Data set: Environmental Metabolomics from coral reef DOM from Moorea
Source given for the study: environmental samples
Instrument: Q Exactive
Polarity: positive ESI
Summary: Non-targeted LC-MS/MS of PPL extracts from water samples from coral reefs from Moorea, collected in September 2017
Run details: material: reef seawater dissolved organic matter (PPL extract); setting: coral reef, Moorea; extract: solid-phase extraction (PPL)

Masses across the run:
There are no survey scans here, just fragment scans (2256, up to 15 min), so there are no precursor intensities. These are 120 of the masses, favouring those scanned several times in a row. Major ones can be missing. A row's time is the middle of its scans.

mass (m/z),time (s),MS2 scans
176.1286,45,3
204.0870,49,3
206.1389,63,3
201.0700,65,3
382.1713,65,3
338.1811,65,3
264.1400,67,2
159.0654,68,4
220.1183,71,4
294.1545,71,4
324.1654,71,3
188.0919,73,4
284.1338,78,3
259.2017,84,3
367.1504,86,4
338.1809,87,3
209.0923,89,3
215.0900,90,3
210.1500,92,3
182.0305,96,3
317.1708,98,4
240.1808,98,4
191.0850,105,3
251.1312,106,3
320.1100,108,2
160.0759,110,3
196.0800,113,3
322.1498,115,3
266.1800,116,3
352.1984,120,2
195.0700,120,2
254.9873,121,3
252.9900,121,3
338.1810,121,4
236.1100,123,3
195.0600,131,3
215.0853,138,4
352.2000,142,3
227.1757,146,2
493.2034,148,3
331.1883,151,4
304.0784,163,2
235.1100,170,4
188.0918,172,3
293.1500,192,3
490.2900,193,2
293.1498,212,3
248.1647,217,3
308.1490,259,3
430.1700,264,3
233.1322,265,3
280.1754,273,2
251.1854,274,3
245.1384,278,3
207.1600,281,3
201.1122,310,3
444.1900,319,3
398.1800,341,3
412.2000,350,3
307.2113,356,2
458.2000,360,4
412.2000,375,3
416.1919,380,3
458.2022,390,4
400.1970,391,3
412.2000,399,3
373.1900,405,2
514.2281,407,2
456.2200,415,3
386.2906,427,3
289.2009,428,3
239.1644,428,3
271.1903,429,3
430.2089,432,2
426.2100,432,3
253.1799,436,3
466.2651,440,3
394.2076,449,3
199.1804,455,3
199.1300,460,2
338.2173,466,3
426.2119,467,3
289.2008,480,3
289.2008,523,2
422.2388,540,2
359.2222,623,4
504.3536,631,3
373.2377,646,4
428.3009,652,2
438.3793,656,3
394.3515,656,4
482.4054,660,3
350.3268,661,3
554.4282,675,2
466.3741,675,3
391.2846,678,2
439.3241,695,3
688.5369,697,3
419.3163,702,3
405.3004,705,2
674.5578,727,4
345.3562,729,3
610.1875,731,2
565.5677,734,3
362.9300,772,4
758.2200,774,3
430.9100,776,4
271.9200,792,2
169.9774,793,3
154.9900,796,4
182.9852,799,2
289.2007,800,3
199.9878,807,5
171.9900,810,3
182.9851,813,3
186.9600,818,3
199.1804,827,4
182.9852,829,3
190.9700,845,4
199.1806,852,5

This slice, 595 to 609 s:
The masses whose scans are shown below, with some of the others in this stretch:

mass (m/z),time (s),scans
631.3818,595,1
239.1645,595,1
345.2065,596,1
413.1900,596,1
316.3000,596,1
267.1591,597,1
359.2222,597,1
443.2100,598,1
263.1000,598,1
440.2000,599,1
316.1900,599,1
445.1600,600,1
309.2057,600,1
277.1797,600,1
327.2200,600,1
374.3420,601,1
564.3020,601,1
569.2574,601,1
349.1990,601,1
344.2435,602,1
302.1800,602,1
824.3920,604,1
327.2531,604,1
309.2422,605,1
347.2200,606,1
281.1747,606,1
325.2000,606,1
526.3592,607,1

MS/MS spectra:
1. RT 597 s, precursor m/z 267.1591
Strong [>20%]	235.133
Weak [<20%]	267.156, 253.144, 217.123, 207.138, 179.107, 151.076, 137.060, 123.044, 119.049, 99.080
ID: Ion formula C15H23O4+; adduct and structure open.
Fragment ions:
253.144: C14H21O4+ (loss of CH2)
235.133: C14H19O3+ (loss of CH4O)
207.138: C13H19O2+ (loss of C2H4O2)
179.107: C11H15O2+ (loss of C4H8O2)
151.076: C9H11O2+ (loss of C6H12O2)
137.060: C8H9O2+ (loss of C7H14O2)
123.044: C7H7O2+ (loss of C8H16O2)
119.049: C8H7O+ (loss of C7H16O3)
99.080: C6H11O+ (loss of C9H12O3)

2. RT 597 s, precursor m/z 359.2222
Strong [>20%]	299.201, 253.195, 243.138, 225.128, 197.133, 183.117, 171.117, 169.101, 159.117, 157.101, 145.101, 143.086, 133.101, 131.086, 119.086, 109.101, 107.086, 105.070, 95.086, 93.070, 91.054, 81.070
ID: Ion formula C22H31O4+; adduct and structure open.
Fragment ions:
299.201: C20H27O2+ (loss of C2H4O2)
253.195: C19H25+ (loss of C3H6O4)
243.138: C16H19O2+ (loss of C6H12O2)
225.128: C16H17O+ (loss of C6H14O3)
197.133: C15H17+ (loss of C7H14O4)
183.117: C14H15+ (loss of C8H16O4)
171.117: C13H15+ (loss of C9H16O4)
169.101: C13H13+ (loss of C9H18O4)
159.117: C12H15+
157.101: C12H13+
145.101: C11H13+
143.086: C11H11+
133.101: C10H13+
131.086: C10H11+
119.086: C9H11+
109.101: C8H13+
107.086: C8H11+
105.070: C8H9+
95.086: C7H11+
93.070: C7H9+
91.054: C7H7+
81.070: C6H9+

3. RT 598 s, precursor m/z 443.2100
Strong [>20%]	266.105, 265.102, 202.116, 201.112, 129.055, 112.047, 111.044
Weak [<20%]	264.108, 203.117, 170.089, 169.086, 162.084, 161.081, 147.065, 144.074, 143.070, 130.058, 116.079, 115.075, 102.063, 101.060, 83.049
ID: Small ions: 161.081 C7H13O4+, 143.070 C7H11O3+, 129.055 C6H9O3+, 115.075 C6H11O2+, 111.044 C6H7O2+, 101.060 C5H9O2+, 83.049 C5H7O+.

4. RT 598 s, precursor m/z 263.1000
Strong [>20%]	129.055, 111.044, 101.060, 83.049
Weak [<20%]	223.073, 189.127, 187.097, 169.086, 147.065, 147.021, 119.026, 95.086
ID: Small ions: 129.055 C6H9O3+, 111.044 C6H7O2+, 101.060 C5H9O2+, 83.049 C5H7O+.

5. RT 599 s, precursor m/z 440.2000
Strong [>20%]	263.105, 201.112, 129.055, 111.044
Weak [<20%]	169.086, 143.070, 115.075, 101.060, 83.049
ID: Small ions: 143.070 C7H11O3+, 129.055 C6H9O3+, 115.075 C6H11O2+, 111.044 C6H7O2+, 101.060 C5H9O2+, 83.049 C5H7O+.

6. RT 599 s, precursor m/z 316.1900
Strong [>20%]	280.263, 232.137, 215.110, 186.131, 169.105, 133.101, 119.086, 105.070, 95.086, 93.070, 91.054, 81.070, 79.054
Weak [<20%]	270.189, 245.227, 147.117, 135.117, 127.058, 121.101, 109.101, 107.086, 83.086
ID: Small ions: 147.117 C11H15+, 135.117 C10H15+, 133.101 C10H13+, 121.101 C9H13+, 119.086 C9H11+, 109.101 C8H13+, 107.086 C8H11+, 105.070 C8H9+, 95.086 C7H11+, 93.070 C7H9+, 91.054 C7H7+, 83.086 C6H11+, 81.070 C6H9+, 79.054 C6H7+.

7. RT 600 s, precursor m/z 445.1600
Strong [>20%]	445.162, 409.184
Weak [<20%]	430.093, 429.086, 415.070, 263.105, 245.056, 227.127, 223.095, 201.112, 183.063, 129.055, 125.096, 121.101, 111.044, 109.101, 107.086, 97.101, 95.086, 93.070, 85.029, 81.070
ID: Likely formula C19H31ClO8 ([M+Na]+, ion C19H31ClNaO8+). This scan alone may not settle the call.
Fragment ions:
445.162: C19H31ClNaO8+ precursor
409.184: C19H30NaO8+ (loss of HCl)
245.056: C9H15ClNaO4+
223.095: C10H16NaO4+
201.112: C10H17O4+
183.063: C7H12NaO4+
129.055: C6H9O3+
125.096: C8H13O+
121.101: C9H13+
111.044: C6H7O2+
109.101: C8H13+
107.086: C8H11+
97.101: C7H13+
95.086: C7H11+
93.070: C7H9+
85.029: C4H5O2+
81.070: C6H9+

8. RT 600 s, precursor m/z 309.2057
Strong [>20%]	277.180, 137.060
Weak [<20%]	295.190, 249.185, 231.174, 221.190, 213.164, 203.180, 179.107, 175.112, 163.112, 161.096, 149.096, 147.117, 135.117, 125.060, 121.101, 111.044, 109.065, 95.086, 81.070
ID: Likely formula C18H28O4 ([M+H]+, ion C18H29O4+).
Fragment ions:
295.190: C17H27O4+ (loss of CH2)
277.180: C17H25O3+ (loss of CH4O)
249.185: C16H25O2+ (loss of C2H4O2)
231.174: C16H23O+ (loss of C2H6O3)
213.164: C16H21+
203.180: C15H23+ (loss of C3H6O4)
175.112: C12H15O+ (loss of C6H14O3)
161.096: C11H13O+ (loss of C7H16O3)
147.117: C11H15+ (loss of C7H14O4)
137.060: C8H9O2+ (loss of C10H20O2)
135.117: C10H15+ (loss of C8H14O4)
111.044: C6H7O2+ (loss of C12H22O2)
81.070: C6H9+

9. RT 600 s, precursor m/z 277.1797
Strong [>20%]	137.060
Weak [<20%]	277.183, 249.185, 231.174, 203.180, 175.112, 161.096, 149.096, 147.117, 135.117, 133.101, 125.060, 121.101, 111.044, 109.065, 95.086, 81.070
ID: Ion formula C17H25O3+; adduct and structure open.
Fragment ions:
277.183: C17H25O3+ precursor
231.174: C16H23O+ (loss of CH2O2)
203.180: C15H23+ (loss of C2H2O3)
175.112: C12H15O+ (loss of C5H10O2)
161.096: C11H13O+ (loss of C6H12O2)
147.117: C11H15+ (loss of C6H10O3)
137.060: C8H9O2+ (loss of C9H16O)
111.044: C6H7O2+ (loss of C11H18O)
109.065: C7H9O+ (loss of C10H16O2)
81.070: C6H9+ (loss of C11H16O3)

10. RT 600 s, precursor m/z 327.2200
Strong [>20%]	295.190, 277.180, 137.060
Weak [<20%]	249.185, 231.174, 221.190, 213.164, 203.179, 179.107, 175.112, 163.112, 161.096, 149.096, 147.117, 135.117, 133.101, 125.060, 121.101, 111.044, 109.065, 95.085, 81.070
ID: Small ions: 147.117 C11H15+, 135.117 C10H15+, 111.044 C6H7O2+, 81.070 C6H9+.

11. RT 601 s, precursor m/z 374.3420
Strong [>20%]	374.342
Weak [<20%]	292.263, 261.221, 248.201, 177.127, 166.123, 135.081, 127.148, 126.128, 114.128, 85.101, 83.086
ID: Likely formula C25H43NO ([M+H]+, ion C25H44NO+). Likely class: Benzene and substituted derivatives.
Fragment ions:
374.342: C25H44NO+ precursor
292.263: C19H34NO+ (loss of C6H10)
261.221: C18H29O+ (loss of C7H15N)
248.201: C16H26NO+ (loss of C9H18)
177.127: C12H17O+ (loss of C13H27N)
166.123: C10H16NO+
135.081: C9H11O+
127.148: C9H19+
126.128: C8H16N+
114.128: C7H16N+
85.101: C6H13+
83.086: C6H11+

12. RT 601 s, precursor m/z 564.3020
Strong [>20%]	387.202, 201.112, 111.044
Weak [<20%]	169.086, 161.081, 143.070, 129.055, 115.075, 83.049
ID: Ion formula C26H46NO12+; adduct and structure open. Likely class: Carboxylic acids and derivatives.
Fragment ions:
387.202: C19H31O8+ (loss of C7H15NO4)
201.112: C10H17O4+
169.086: C9H13O3+
143.070: C7H11O3+
129.055: C6H9O3+
115.075: C6H11O2+
111.044: C6H7O2+
83.049: C5H7O+

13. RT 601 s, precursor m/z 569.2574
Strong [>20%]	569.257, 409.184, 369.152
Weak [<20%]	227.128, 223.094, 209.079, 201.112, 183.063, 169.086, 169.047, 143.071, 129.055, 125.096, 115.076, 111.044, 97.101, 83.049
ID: Likely formula C26H42O12 ([M+Na]+, ion C26H42NaO12+). Likely class: Carboxylic acids and derivatives.
Fragment ions:
569.257: C26H42NaO12+ precursor
409.184: C19H30NaO8+ (loss of C7H12O4)
369.152: C16H26NaO8+
227.128: C12H19O4+
223.094: C10H16NaO4+
209.079: C9H14NaO4+
201.112: C10H17O4+
183.063: C7H12NaO4+
169.047: C6H10NaO4+
143.071: C7H11O3+
129.055: C6H9O3+
115.076: C6H11O2+
111.044: C6H7O2+
97.101: C7H13+
83.049: C5H7O+

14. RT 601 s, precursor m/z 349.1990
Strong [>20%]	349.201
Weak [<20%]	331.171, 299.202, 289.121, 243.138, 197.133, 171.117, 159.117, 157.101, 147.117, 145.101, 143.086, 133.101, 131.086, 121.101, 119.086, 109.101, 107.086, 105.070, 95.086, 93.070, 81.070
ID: Likely formula C18H30O5 ([M+Na]+, ion C18H30NaO5+). Another ion of the same compound would help confirm this.
Fragment ions:
349.201: C18H30NaO5+ precursor
243.138: C16H19O2+
197.133: C15H17+
171.117: C13H15+
159.117: C12H15+
157.101: C12H13+
147.117: C11H15+
145.101: C11H13+
143.086: C11H11+
133.101: C10H13+
131.086: C10H11+
121.101: C9H13+
119.086: C9H11+
109.101: C8H13+
107.086: C8H11+
105.070: C8H9+
95.086: C7H11+
93.070: C7H9+
81.070: C6H9+

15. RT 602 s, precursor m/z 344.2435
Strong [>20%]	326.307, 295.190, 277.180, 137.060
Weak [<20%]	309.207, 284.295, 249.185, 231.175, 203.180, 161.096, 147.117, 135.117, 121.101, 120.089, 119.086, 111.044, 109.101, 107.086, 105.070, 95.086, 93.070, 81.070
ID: Elutes with scan 14, and the two masses fit one molecule, C18H30O5, as [M+Na]+ there and [M+NH4]+ here. The ion is then C18H34NO5+.
Structure candidates for C18H30O5 [M+NH4]+, most likely first:
21% 11-(2-methoxy-3,4-dimethyl-5-oxofuran-2-yl)undecanoic acid, COC1(CCCCCCCCCCC(=O)O)OC(=O)C(C)=C1C
5% COC(=O)CCCCCCCCCCC1(O)OC(=O)C(C)=C1C
4% methyl 13-oxo-13-(2-oxooxolan-3-yl)tridecanoate, COC(=O)CCCCCCCCCCCC(=O)C1CCOC1=O
70% other
Fragment ions:
309.207: C18H29O4+ (loss of H2O + NH3)
295.190: C17H27O4+
277.180: C17H25O3+
249.185: C16H25O2+
231.175: C16H23O+
203.180: C15H23+
161.096: C11H13O+
147.117: C11H15+
137.060: C8H9O2+
135.117: C10H15+
121.101: C9H13+
119.086: C9H11+
111.044: C6H7O2+
109.101: C8H13+
107.086: C8H11+
105.070: C8H9+
95.086: C7H11+
93.070: C7H9+
81.070: C6H9+

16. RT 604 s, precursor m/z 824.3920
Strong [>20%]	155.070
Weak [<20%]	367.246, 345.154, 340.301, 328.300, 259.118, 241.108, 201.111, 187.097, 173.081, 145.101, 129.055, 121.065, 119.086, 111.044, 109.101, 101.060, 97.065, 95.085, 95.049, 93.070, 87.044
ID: Likely formula C37H58O19 ([M+NH4]+, ion C37H62NO19+). This scan alone may not settle the call.
Fragment ions:
345.154: C16H25O8+
328.300: C23H38N+
259.118: C12H19O6+
241.108: C12H17O5+
187.097: C9H15O4+
173.081: C8H13O4+
155.070: C8H11O3+
111.044: C6H7O2+
109.101: C8H13+
95.085: C7H11+
95.049: C6H7O+
87.044: C4H7O2+

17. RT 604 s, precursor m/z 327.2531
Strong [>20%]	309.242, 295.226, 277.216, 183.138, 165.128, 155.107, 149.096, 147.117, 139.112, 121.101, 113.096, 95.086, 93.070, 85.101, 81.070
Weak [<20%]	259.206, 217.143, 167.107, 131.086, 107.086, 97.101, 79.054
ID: Likely formula C19H34O4 ([M+H]+, ion C19H35O4+). Likely class: Fatty Acyls.
Fragment ions:
309.242: C19H33O3+ (loss of H2O)
295.226: C18H31O3+ (loss of CH4O)
277.216: C18H29O2+
259.206: C18H27O+
217.143: C11H21O4+ (loss of C8H14)
183.138: C11H19O2+ (loss of C8H16O2)
167.107: C10H15O2+ (loss of C9H20O2)
165.128: C11H17O+ (loss of C8H18O3)
155.107: C9H15O2+ (loss of C10H20O2)
149.096: C10H13O+
147.117: C11H15+
139.112: C9H15O+ (loss of C10H20O3)
131.086: C10H11+
121.101: C9H13+
113.096: C7H13O+
107.086: C8H11+
97.101: C7H13+
95.086: C7H11+
93.070: C7H9+
85.101: C6H13+
81.070: C6H9+
79.054: C6H7+

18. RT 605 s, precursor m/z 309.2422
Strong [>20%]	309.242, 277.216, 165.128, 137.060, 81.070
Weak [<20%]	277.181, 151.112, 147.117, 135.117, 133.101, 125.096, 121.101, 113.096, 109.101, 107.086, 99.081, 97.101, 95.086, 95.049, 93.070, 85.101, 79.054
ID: Appears at about the same time as scan 17, and the two masses fit one molecule, C19H34O4, as [M+H]+ there and [M+H-H2O]+ here. The ion is then C19H33O3+.
Fragment ions:
309.242: C19H33O3+ precursor
277.216: C18H29O2+ (loss of CH4O)
165.128: C11H17O+ (loss of C8H16O2)
151.112: C10H15O+ (loss of C9H18O2)
147.117: C11H15+ (loss of C8H18O3)
137.060: C8H9O2+ (loss of C11H24O)
135.117: C10H15+ (loss of C9H18O3)
133.101: C10H13+ (loss of C9H20O3)
125.096: C8H13O+ (loss of C11H20O2)
121.101: C9H13+ (loss of C10H20O3)
113.096: C7H13O+ (loss of C12H20O2)
109.101: C8H13+
107.086: C8H11+
99.081: C6H11O+
97.101: C7H13+
95.086: C7H11+
95.049: C6H7O+
93.070: C7H9+
85.101: C6H13+
81.070: C6H9+
79.054: C6H7+

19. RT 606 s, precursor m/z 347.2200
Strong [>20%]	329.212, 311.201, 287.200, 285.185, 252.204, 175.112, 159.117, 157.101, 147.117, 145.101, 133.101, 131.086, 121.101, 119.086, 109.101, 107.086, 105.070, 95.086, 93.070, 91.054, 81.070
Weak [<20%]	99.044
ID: Ion formula C21H31O4+; adduct and structure open.
Fragment ions:
329.212: C21H29O3+ (loss of H2O)
311.201: C21H27O2+ (loss of 2 H2O)
287.200: C19H27O2+ (loss of C2H4O2)
285.185: C19H25O2+ (loss of C2H6O2)
175.112: C12H15O+ (loss of C9H16O3)
159.117: C12H15+ (loss of C9H16O4)
157.101: C12H13+ (loss of C9H18O4)
147.117: C11H15+
145.101: C11H13+
133.101: C10H13+
131.086: C10H11+
121.101: C9H13+
119.086: C9H11+
109.101: C8H13+
107.086: C8H11+
105.070: C8H9+
99.044: C5H7O2+
95.086: C7H11+
93.070: C7H9+
91.054: C7H7+
81.070: C6H9+

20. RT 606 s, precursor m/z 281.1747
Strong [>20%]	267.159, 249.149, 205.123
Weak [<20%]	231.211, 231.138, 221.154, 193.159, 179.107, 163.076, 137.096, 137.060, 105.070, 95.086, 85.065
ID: Likely formula C16H24O4 ([M+H]+, ion C16H25O4+).
Fragment ions:
267.159: C15H23O4+ (loss of CH2)
249.149: C15H21O3+ (loss of CH4O)
221.154: C14H21O2+ (loss of C2H4O2)
205.123: C13H17O2+ (loss of C3H8O2)
193.159: C13H21O+ (loss of C3H4O3)
179.107: C11H15O2+ (loss of C5H10O2)
163.076: C10H11O2+ (loss of C6H14O2)
137.096: C9H13O+ (loss of C7H12O3)
137.060: C8H9O2+ (loss of C8H16O2)
95.086: C7H11+ (loss of C9H14O4)
85.065: C5H9O+ (loss of C11H16O3)

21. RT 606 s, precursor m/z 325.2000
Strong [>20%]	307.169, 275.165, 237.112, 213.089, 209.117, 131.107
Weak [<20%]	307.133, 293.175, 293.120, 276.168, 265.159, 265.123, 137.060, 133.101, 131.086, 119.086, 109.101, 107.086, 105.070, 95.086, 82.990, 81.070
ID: Likely formula C18H28O5 ([M+H]+, ion C18H29O5+). This scan alone may not settle the call.
Fragment ions:
293.175: C17H25O4+ (loss of CH4O)
275.165: C17H23O3+
237.112: C13H17O4+ (loss of C5H12O)
209.117: C12H17O3+ (loss of C6H12O2)
137.060: C8H9O2+ (loss of C10H20O3)
133.101: C10H13+ (loss of C8H16O5)
131.107: C7H15O2+ (loss of C11H14O3)
131.086: C10H11+ (loss of C8H18O5)
119.086: C9H11+
109.101: C8H13+
107.086: C8H11+
105.070: C8H9+
95.086: C7H11+
81.070: C6H9+

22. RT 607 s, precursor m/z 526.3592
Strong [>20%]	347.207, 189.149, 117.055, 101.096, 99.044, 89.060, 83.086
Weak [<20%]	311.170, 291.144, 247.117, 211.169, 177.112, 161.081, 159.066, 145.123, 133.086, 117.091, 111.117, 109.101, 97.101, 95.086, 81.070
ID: Likely formula C25H48O10 ([M+NH4]+, ion C25H52NO10+).
Structure candidates for C25H48O10 [M+NH4]+, most likely first:
18% bis[2-[2-(2-butoxyethoxy)ethoxy]ethyl] pentanedioate, CCCCOCCOCCOCCOC(=O)CCCC(=O)OCCOCCOCCOCCCC
82% other
Fragment ions:
311.170: C13H27O8+
247.117: C11H19O6+
211.169: C13H23O2+
189.149: C10H21O3+
177.112: C8H17O4+
161.081: C7H13O4+
159.066: C7H11O4+
145.123: C8H17O2+
133.086: C6H13O3+
117.091: C6H13O2+
117.055: C5H9O3+
111.117: C8H15+
109.101: C8H13+
101.096: C6H13O+
99.044: C5H7O2+
97.101: C7H13+
95.086: C7H11+
89.060: C4H9O2+
83.086: C6H11+
81.070: C6H9+

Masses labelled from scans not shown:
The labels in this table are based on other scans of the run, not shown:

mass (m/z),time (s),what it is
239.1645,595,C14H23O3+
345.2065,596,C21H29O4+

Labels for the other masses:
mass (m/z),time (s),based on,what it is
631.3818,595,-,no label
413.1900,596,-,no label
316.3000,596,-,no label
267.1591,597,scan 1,C15H23O4+
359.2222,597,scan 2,C22H31O4+
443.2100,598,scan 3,no label
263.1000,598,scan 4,no label
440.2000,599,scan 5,no label
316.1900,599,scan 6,no label
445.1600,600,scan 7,probably C19H31ClO8 [M+Na]+
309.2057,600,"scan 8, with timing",probably [M+H-H2O]+ of the molecule that gives 344.2435 (C18H30O5)
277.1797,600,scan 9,C17H25O3+
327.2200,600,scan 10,no label
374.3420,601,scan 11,probably C25H43NO [M+H]+
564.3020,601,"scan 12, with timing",probably [M+NH4]+ of the molecule that gives 569.2574 (C26H42O12)
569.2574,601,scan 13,probably C26H42O12 [M+Na]+
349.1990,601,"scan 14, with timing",probably [M+Na]+ of the molecule that gives 344.2435 (C18H30O5)
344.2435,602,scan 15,probably C18H30O5 [M+NH4]+
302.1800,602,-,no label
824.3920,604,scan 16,probably C37H58O19 [M+NH4]+
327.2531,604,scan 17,probably C19H34O4 [M+H]+
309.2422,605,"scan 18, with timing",probably [M+H-H2O]+ of the molecule that gives 327.2531 (C19H34O4)
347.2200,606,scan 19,C21H31O4+
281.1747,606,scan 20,probably C16H24O4 [M+H]+
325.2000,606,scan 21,probably C18H28O5 [M+H]+
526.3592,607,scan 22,probably C25H48O10 [M+NH4]+

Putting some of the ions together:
- At 601 s, 2 masses probably come from one molecule, C26H42O12: 569.2574 [M+Na]+ and 564.3020 [M+NH4]+.
- At 602 s, 3 masses probably come from one molecule, C18H30O5: 344.2435 [M+NH4]+, 349.1990 [M+Na]+ and 309.2057 [M+H-H2O]+.
- At 604 s, 2 masses probably come from one molecule, C19H34O4: 327.2531 [M+H]+ and 309.2422 [M+H-H2O]+.